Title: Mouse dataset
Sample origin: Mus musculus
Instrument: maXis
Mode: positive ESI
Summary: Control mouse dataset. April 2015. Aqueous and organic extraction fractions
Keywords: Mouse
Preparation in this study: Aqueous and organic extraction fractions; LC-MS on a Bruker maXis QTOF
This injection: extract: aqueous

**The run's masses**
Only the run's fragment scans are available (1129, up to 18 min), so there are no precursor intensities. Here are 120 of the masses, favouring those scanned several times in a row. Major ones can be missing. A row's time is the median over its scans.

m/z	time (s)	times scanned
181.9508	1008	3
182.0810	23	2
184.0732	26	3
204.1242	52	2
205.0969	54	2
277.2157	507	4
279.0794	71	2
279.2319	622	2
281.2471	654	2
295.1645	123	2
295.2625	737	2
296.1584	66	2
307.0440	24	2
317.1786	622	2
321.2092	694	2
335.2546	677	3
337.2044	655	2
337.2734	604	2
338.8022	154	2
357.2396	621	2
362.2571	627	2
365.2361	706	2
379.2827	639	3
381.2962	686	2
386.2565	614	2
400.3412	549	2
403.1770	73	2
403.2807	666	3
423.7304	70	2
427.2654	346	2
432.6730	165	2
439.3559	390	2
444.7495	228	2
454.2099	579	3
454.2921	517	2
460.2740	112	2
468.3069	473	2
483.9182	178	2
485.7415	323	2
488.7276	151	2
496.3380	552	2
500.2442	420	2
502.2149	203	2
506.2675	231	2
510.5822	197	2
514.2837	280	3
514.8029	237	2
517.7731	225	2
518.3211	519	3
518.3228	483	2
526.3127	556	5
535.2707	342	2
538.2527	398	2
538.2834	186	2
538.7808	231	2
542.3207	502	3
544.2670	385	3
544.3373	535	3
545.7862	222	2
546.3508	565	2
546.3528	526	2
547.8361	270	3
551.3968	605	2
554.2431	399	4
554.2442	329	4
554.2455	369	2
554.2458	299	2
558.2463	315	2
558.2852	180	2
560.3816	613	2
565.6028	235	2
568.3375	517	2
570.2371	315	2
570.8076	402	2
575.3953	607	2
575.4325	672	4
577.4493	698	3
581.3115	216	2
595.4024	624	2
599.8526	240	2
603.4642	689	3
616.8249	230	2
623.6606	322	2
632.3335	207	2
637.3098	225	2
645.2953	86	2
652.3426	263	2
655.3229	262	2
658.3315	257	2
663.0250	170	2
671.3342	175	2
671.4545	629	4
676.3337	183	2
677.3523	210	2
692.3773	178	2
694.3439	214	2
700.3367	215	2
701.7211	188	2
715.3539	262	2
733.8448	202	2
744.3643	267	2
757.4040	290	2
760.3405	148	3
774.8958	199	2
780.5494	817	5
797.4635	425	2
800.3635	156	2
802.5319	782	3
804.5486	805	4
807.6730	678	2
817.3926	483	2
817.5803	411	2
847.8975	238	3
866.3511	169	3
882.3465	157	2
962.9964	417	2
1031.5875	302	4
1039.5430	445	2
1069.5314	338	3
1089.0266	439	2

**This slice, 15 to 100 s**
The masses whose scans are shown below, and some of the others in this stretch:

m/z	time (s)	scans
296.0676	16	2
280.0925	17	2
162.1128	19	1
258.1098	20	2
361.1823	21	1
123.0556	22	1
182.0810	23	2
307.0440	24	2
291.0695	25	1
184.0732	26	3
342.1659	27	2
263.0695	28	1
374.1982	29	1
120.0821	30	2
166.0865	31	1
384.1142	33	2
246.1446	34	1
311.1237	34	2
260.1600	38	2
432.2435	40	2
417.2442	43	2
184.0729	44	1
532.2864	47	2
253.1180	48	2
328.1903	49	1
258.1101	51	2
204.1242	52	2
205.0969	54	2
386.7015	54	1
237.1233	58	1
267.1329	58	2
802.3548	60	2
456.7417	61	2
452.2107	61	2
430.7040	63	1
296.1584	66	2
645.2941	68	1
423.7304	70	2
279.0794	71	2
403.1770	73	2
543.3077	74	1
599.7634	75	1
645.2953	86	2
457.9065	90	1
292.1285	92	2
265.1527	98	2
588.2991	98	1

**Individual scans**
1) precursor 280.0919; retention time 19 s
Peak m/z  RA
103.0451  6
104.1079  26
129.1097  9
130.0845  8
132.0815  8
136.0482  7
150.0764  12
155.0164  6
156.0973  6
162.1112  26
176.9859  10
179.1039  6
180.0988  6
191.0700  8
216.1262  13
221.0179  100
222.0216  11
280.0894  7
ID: [M+Na]+ of C8H20NO6P; a weak lead is Glycero-3-phosphocholine, C[N+](C)(C)CCOP(=O)([O-])OCC(O)CO or something close to it.
Peaks: 104.1079 C5H14NO+; 162.1112 C7H16NO3+; 221.0179 C5H11NaO6P+ (C3H9N lost); 280.0894 precursor
Possible structures for C8H20NO6P [M+Na]+ (probability): Glycero-3-phosphocholine, C[N+](C)(C)CCOP(=O)([O-])OCC(O)CO 38%; beta-glycerylphosphocholine, C[N+](C)(C)CCOP(=O)([O-])OC(CO)CO 3%; something else 59%

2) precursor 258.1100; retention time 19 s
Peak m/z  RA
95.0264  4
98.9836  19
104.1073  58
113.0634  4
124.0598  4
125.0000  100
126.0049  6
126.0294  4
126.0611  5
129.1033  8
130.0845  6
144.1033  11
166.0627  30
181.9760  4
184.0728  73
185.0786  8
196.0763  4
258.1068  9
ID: Appears at about the same time as scan 1, and together they fit one molecule, C8H20NO6P, as [M+Na]+ there and [M+H]+ here. That would make the ion C8H21NO6P+.
Peaks: 98.9836 H4O4P+; 104.1073 C5H14NO+; 125.0000 C2H6O4P+; 166.0627 C5H13NO3P+ (C3H8O3 lost); 184.0728 C5H15NO4P+ (C3H6O2 lost); 258.1068 precursor

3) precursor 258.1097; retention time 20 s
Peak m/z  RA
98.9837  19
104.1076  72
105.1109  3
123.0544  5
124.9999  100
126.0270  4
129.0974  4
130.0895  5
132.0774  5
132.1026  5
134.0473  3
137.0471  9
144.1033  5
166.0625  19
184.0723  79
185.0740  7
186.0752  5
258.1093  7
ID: Appears at about the same time as scan 1, and the two masses fit one molecule, C8H20NO6P, as [M+Na]+ there and [M+H]+ here. So this ion is probably C8H21NO6P+.
Peaks: 98.9837 H4O4P+; 104.1076 C5H14NO+; 124.9999 C2H6O4P+; 132.1026 C6H14NO2+; 166.0625 C5H13NO3P+ (C3H8O3 lost); 184.0723 C5H15NO4P+ (C3H6O2 lost); 258.1093 precursor

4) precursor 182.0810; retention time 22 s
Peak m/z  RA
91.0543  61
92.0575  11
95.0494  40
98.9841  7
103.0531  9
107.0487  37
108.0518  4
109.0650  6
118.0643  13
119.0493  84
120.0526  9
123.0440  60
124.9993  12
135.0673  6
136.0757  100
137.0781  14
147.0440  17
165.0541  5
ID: C9H11NO3, [M+H]+: Tyrosine or an isomer (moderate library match). c1(CC(N)C(=O)O)ccc(O)cc1. Belongs to Organic acids and derivatives / Carboxylic acids and derivatives.
Peaks: 91.0543 C7H7+ (C2H5NO3 lost); 95.0494 C6H7O+ (C3H5NO2 lost); 103.0531 C8H7+ (CH5NO3 lost); 107.0487 C7H7O+ (C2H5NO2 lost); 109.0650 C7H9O+ (C2H3NO2 lost); 118.0643 C8H8N+ (CH2O2 + H2O lost); 119.0493 C8H7O+ (CH5NO2 lost); 123.0440 C7H7O2+ (C2H5NO lost); 136.0757 C8H10NO+ (CH2O2 lost); 147.0440 C9H7O2+ (H2O + NH3 lost); 165.0541 C9H9O3+ (NH3 lost)

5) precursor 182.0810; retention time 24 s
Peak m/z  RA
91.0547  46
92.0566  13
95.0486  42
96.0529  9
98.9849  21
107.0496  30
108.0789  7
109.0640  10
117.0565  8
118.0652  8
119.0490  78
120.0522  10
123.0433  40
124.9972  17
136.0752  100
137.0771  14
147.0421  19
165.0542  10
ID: Level 3: C9H11NO3 | [M+H]+ | Tyrosine or isomer | NC(Cc1ccc(O)cc1)C(=O)O. Class: Carboxylic acids and derivatives.
Peaks: 91.0547 C7H7+ (C2H5NO3 lost); 95.0486 C6H7O+ (C3H5NO2 lost); 107.0496 C7H7O+ (C2H5NO2 lost); 109.0640 C7H9O+ (C2H3NO2 lost); 119.0490 C8H7O+ (CH5NO2 lost); 123.0433 C7H7O2+ (C2H5NO lost); 136.0752 C8H10NO+ (CH2O2 lost); 165.0542 C9H9O3+ (NH3 lost)

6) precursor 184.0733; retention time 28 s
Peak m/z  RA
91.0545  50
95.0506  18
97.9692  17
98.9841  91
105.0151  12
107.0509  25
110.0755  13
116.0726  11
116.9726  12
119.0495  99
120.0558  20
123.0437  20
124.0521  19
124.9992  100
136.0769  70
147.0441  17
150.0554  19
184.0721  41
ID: The ion is C5H15NO4P+.
Peaks: 98.9841 H4O4P+ (C5H11N lost); 124.9992 C2H6O4P+ (C3H9N lost); 184.0721 precursor

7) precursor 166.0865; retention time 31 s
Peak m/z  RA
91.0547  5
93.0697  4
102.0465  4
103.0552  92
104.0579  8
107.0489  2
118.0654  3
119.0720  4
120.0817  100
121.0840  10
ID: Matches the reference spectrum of Phenylalanine. Formula C9H11NO2, ion [M+H]+, structure c1ccccc1CC(N)C(=O)O.
Peaks: 91.0547 C7H7+ benzyl/tropylium; 93.0697 C7H9+ (piece *Cc1ccccc1); 103.0552 C8H7+ (CH5NO2 lost); 107.0489 C7H7O+ (C2H5NO lost); 118.0654 C8H8N+ (CH4O2 lost); 120.0817 C8H10N+ phenylalanine immonium

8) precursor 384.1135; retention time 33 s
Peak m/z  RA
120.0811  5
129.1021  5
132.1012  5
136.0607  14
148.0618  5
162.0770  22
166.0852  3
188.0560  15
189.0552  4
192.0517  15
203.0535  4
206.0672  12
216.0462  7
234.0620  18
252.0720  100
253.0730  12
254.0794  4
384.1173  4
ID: [M+H]+ of C14H17N5O8. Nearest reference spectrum S-N6-succinyladenosine, O1C(CO)C(O)C(O)C1n1cnc2c(NC(CC(=O)O)C(=O)O)ncnc21; the fit is partial, so an isomer is as likely. (Purine nucleosides).
Peaks: 148.0618 C6H6N5+; 192.0517 C7H6N5O2+; 206.0672 C8H8N5O2+; 216.0462 C3H10N3O8+; 252.0720 C9H10N5O4+; 384.1173 precursor

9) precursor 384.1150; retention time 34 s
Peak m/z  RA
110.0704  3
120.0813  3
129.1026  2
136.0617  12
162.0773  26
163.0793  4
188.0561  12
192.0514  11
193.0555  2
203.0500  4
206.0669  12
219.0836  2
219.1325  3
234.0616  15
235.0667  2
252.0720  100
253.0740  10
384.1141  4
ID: [M+H]+ of S-N6-succinyladenosine (C14H17N5O8); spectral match. OC(=O)CC(Nc1ncnc2c1ncn2C1OC(CO)C(O)C1O)C(=O)O.
Peaks: 136.0617 C5H6N5+ protonated adenine; 162.0773 C7H8N5+; 252.0720 C9H10N5O4+ (piece *n1cnc2c(NC(CC(=O)O)C(=O)O)ncnc21); 384.1141 precursor

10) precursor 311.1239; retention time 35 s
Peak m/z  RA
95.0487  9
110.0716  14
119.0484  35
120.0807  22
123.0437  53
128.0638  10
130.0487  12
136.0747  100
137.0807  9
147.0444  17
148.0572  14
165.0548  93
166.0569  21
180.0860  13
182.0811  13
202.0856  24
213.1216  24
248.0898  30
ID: C14H18N2O6, [M+H]+: Glutamyltyrosine or an isomer (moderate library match). c1cc(O)ccc1CC(NC(=O)CCC(N)C(=O)O)C(=O)O.
Peaks: 95.0487 C6H7O+; 119.0484 C8H7O+; 123.0437 C7H7O2+; 130.0487 C5H8NO3+; 136.0747 C8H10NO+; 147.0444 C9H7O2+; 165.0548 C9H9O3+; 182.0811 C9H12NO3+; 202.0856 C12H12NO2+; 248.0898 C13H14NO4+ (CH5NO2 lost)

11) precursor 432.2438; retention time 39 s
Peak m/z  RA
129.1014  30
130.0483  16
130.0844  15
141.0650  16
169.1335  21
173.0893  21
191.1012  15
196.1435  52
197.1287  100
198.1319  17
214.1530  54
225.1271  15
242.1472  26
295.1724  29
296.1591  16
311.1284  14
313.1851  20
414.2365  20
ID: Likely formula C18H33N5O7 ([M+H]+, ion C18H34N5O7+).
Peaks: 141.0650 C6H9N2O2+; 169.1335 C9H17N2O+; 196.1435 C10H18N3O+; 197.1287 C10H17N2O2+; 214.1530 C10H20N3O2+; 242.1472 C6H20N5O5+; 296.1591 C14H22N3O4+; 313.1851 C14H25N4O4+; 414.2365 C18H32N5O6+ (H2O lost)
Possible structures for C18H33N5O7 [M+H]+ (probability): CC(C)CC(NC(=O)C(N)CCC(N)=O)C(=O)NC(C)C(=O)NC(C(=O)O)C(C)O (in silico) 12%; CCC(C)C(NC(=O)C(N)CCC(N)=O)C(=O)NC(C)C(=O)NC(C(=O)O)C(C)O (in silico) 6%; something else 82%

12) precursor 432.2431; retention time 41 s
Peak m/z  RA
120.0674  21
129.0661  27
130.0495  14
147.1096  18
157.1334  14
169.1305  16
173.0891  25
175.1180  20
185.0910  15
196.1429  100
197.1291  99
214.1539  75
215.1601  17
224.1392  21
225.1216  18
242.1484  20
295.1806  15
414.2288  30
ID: Likely formula C18H33N5O7 ([M+H]+, ion C18H34N5O7+).
Peaks: 120.0674 C7H8N2+•; 129.0661 C5H9N2O2+; 130.0495 C5H8NO3+; 157.1334 C8H17N2O+; 175.1180 C6H15N4O2+; 185.0910 C8H13N2O3+; 196.1429 C10H18N3O+; 197.1291 C10H17N2O2+; 214.1539 C10H20N3O2+; 224.1392 C11H18N3O2+; 242.1484 C11H20N3O3+; 295.1806 C17H21N5+•
Possible structures for C18H33N5O7 [M+H]+ (probability): CC(C)CC(NC(=O)C(N)CCC(N)=O)C(=O)NC(C)C(=O)NC(C(=O)O)C(C)O (in silico) 12%; CCC(C)C(NC(=O)C(N)CCC(N)=O)C(=O)NC(C)C(=O)NC(C(=O)O)C(C)O (in silico) 6%; something else 82%

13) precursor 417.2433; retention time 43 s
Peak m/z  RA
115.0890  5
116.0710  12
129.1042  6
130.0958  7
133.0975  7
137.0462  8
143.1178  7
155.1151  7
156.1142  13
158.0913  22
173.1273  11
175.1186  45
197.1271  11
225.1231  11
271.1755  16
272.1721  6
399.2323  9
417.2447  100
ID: Likely formula C17H32N6O6 ([M+H]+, ion C17H33N6O6+). Likely class: Polypeptides.
Peaks: 116.0710 C5H10NO2+; 133.0975 C5H13N2O2+; 137.0462 C5H5N4O+; 143.1178 C7H15N2O+; 158.0913 C6H12N3O2+; 173.1273 C8H17N2O2+; 175.1186 C6H15N4O2+; 225.1231 C11H17N2O3+; 271.1755 C12H23N4O3+; 272.1721 C11H22N5O3+; 399.2323 C17H31N6O5+ (H2O lost); 417.2447 precursor

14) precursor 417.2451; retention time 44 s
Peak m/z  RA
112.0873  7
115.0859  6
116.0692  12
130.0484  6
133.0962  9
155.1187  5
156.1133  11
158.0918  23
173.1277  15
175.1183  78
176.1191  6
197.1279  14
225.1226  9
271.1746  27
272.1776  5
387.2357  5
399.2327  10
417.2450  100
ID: Likely formula C17H32N6O6 ([M+H]+, ion C17H33N6O6+). Likely class: Polypeptides.
Peaks: 112.0873 C5H10N3+; 115.0859 C5H11N2O+; 133.0962 C5H13N2O2+; 155.1187 C8H15N2O+; 156.1133 C7H14N3O+; 158.0918 C6H12N3O2+; 173.1277 C8H17N2O2+; 175.1183 C6H15N4O2+; 197.1279 C10H17N2O2+; 225.1226 C11H17N2O3+; 271.1746 C12H23N4O3+; 387.2357 C16H31N6O5+ (CH2O lost); 399.2327 C17H31N6O5+ (H2O lost); 417.2450 precursor

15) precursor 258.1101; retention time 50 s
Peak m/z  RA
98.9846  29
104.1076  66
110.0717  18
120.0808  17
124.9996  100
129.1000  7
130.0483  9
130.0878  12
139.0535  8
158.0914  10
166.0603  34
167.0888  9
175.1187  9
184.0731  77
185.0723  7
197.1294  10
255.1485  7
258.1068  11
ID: The ion is C8H21NO6P+. Likely class: Glycerophospholipids.
Peaks: 98.9846 H4O4P+; 104.1076 C5H14NO+; 120.0808 C8H10N+; 124.9996 C2H6O4P+; 184.0731 C5H15NO4P+ (C3H6O2 lost); 258.1068 precursor

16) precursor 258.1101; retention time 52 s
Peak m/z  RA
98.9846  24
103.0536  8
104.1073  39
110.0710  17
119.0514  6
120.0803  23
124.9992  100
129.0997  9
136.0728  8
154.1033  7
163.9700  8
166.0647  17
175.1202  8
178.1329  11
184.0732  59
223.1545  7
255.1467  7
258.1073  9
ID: The ion is C8H21NO6P+.
Peaks: 98.9846 H4O4P+; 103.0536 C8H7+; 104.1073 C5H14NO+; 120.0803 C8H10N+; 124.9992 C2H6O4P+; 184.0732 C5H15NO4P+ (C3H6O2 lost); 258.1073 precursor

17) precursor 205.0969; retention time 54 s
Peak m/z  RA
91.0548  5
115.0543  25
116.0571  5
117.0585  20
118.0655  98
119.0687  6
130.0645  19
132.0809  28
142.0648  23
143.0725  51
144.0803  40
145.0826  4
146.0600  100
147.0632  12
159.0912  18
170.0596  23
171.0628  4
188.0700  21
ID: Level 2: Tryptophan | C11H12N2O2 | [M+H]+ | c1ccc2c(CC(N)C(=O)O)c[nH]c2c1. (Indoles and derivatives).
Peaks: 91.0548 C7H7+; 115.0543 C9H7+ (C2H6N2O2 lost); 118.0655 C8H8N+ (piece *c1c[nH]c2ccccc12); 130.0645 C9H8N+ indolylmethyl (quinolinium); 132.0809 C9H10N+ (piece *Cc1c[nH]c2ccccc12); 142.0648 C10H8N+ (CH5NO2 lost); 143.0725 C10H9N+•; 144.0803 C10H10N+ (CH3NO2 lost); 146.0600 C9H8NO+ (C2H5NO lost); 159.0912 C10H11N2+ tryptophan immonium; 170.0596 C11H8NO+ (H2O + NH3 lost); 188.0700 C11H10NO2+ (NH3 lost)

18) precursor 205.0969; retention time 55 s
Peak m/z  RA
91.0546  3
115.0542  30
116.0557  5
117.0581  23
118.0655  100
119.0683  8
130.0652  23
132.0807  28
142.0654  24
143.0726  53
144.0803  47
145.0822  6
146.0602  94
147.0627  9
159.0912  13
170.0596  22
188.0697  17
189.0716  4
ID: [M+H]+, C11H12N2O2, NC(Cc1c[nH]c2ccccc12)C(=O)O, Tryptophan [level 2].
Peaks: 91.0546 C7H7+; 115.0542 C9H7+ (C2H6N2O2 lost); 117.0581 C8H7N+•; 118.0655 C8H8N+ (piece *c1c[nH]c2ccccc12); 130.0652 C9H8N+ indolylmethyl (quinolinium); 132.0807 C9H10N+ (piece *Cc1c[nH]c2ccccc12); 142.0654 C10H8N+ (CH5NO2 lost); 143.0726 C10H9N+•; 144.0803 C10H10N+ (CH3NO2 lost); 146.0602 C9H8NO+ (C2H5NO lost); 159.0912 C10H11N2+ tryptophan immonium; 170.0596 C11H8NO+ (H2O + NH3 lost); 188.0697 C11H10NO2+ (NH3 lost)

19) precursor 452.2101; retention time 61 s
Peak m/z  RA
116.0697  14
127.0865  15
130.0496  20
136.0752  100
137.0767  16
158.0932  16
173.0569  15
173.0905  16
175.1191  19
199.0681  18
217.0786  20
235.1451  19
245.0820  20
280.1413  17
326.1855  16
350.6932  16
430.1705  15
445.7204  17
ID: Low-mass fragments fit 130.0496 C5H8NO3+, 116.0697 C5H10NO2+.

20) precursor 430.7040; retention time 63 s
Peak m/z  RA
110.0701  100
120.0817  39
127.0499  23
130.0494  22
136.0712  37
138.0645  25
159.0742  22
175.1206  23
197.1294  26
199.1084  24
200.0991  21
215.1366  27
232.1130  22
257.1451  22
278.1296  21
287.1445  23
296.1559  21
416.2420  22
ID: Low-mass fragments fit 130.0494 C5H8NO3+, 120.0817 C8H10N+. Commonly read as 120.0817 (phenylalanine immonium), though other structures fit.

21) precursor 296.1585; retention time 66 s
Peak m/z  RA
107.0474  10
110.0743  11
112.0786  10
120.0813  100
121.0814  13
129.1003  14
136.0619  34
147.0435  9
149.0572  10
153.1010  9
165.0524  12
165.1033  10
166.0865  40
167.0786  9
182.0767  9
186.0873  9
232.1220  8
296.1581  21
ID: Unknown.

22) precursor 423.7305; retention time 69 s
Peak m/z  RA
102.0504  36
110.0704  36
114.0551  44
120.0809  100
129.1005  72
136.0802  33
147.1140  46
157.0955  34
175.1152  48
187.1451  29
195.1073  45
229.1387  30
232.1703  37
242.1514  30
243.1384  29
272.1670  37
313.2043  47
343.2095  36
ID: Low-mass fragments fit 120.0809 C8H10N+, 114.0551 C5H8NO2+. Commonly read as 120.0809 (phenylalanine immonium), though other structures fit.

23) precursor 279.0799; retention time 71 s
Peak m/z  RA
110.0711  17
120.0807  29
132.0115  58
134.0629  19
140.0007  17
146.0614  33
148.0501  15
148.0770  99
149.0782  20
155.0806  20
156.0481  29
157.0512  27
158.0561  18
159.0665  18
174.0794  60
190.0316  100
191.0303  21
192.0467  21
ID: Likely formula C13H14N2O3S ([M+H]+, ion C13H15N2O3S+).

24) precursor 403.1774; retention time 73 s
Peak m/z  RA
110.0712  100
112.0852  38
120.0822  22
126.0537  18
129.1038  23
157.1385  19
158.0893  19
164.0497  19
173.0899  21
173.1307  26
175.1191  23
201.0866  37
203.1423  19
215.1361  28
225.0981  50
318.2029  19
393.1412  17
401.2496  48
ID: No confident match or formula.

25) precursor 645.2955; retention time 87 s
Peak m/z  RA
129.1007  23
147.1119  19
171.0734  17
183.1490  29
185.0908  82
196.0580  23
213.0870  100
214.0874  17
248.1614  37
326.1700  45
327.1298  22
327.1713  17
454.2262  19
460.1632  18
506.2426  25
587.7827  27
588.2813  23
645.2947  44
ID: Low-mass fragments fit 147.1119 C6H15N2O2+. Ranked ion formulas (unconfirmed): C28H45N4O13+ 0.11.

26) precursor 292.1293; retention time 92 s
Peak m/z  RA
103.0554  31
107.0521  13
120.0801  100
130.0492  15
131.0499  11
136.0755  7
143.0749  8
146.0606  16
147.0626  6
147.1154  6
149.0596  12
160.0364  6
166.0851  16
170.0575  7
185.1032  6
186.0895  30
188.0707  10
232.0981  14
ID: Likely formula C14H17N3O4 ([M+H]+, ion C14H18N3O4+). This scan alone may not settle the call.
Peaks: 120.0801 C8H10N+; 130.0492 C5H8NO3+; 131.0499 C9H7O+; 136.0755 C8H10NO+; 146.0606 C9H8NO+; 147.1154 C11H15+; 149.0596 C9H9O2+; 166.0851 C9H12NO2+; 188.0707 C11H10NO2+; 232.0981 C13H14NO3+ (CH4N2O lost)
Possible structures (probability): NC(CO)C(=O)NC(Cc1c[nH]c2ccccc12)C(=O)O as [M+H]+ 15%; 2-(ethenoxycarbonylamino)-3-(1H-indol-3-yl)propanoic acid, C=COC(=O)NC(Cc1c[nH]c2ccccc12)C(=O)O as [M+NH4]+ 4%; something else 81%

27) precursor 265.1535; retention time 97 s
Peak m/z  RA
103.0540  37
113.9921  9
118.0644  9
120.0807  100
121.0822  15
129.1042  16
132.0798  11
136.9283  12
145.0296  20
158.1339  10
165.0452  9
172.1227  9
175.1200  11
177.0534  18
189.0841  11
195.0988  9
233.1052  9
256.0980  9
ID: Likely formula C14H20N2O3 ([M+H]+, ion C14H21N2O3+).
Peaks: 103.0540 C8H7+; 118.0644 C8H8N+; 120.0807 C8H10N+; 132.0798 C9H10N+; 177.0534 C10H9O3+ (C4H12N2 lost)

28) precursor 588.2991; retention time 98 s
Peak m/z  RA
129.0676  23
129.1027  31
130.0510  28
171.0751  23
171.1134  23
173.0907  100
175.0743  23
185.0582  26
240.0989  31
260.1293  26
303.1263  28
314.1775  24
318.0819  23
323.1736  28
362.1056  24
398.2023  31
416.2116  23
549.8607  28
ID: No annotation.

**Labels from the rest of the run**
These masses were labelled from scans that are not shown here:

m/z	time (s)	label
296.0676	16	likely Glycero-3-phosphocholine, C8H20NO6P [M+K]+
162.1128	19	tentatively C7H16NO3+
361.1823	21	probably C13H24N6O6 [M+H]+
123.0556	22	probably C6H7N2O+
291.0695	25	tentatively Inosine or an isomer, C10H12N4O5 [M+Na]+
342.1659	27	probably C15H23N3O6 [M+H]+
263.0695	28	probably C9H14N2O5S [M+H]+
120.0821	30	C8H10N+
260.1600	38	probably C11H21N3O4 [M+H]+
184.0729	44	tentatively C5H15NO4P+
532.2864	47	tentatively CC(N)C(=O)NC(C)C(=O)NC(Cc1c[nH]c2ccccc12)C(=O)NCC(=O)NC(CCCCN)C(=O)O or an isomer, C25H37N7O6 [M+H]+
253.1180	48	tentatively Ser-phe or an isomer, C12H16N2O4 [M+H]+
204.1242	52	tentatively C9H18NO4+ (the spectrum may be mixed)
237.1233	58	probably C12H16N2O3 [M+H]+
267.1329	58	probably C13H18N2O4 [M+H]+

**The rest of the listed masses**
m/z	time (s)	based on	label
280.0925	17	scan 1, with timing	probably [M+Na]+ of the molecule that gives 296.0676 (likely Glycero-3-phosphocholine)
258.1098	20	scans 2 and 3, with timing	probably [M+H]+ of the molecule that gives 296.0676 (likely Glycero-3-phosphocholine)
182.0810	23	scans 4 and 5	tentatively Tyrosine or an isomer, C9H11NO3 [M+H]+
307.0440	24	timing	probably [M+K]+ of the molecule that gives 291.0695 (tentatively Inosine or an isomer)
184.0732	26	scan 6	C5H15NO4P+
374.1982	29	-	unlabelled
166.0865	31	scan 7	putatively Phenylalanine, C9H11NO2 [M+H]+
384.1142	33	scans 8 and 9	putatively S-N6-succinyladenosine, C14H17N5O8 [M+H]+
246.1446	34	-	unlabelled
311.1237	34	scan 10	tentatively Glutamyltyrosine or an isomer, C14H18N2O6 [M+H]+
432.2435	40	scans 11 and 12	probably C18H33N5O7 [M+H]+
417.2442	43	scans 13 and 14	probably C17H32N6O6 [M+H]+
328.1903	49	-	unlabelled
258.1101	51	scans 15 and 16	C8H21NO6P+
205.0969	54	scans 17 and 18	putatively Tryptophan, C11H12N2O2 [M+H]+
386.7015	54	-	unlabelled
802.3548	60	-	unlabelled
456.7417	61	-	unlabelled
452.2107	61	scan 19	unlabelled
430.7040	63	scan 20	unlabelled
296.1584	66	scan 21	unlabelled
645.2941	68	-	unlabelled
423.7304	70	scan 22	unlabelled
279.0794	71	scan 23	probably C13H14N2O3S [M+H]+
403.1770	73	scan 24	unlabelled
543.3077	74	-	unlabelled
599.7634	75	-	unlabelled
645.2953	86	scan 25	unlabelled
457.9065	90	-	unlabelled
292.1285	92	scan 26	probably C14H17N3O4 [M+H]+
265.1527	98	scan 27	probably C14H20N2O3 [M+H]+
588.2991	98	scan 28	unlabelled

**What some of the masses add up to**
- At 16 s, 3 masses probably come from one molecule, likely Glycero-3-phosphocholine (C8H20NO6P): 296.0676 [M+K]+, 258.1098 [M+H]+ and 280.0925 [M+Na]+.
- At 25 s, 2 masses probably come from one molecule, tentatively Inosine or an isomer (C10H12N4O5): 291.0695 [M+Na]+ and 307.0440 [M+K]+.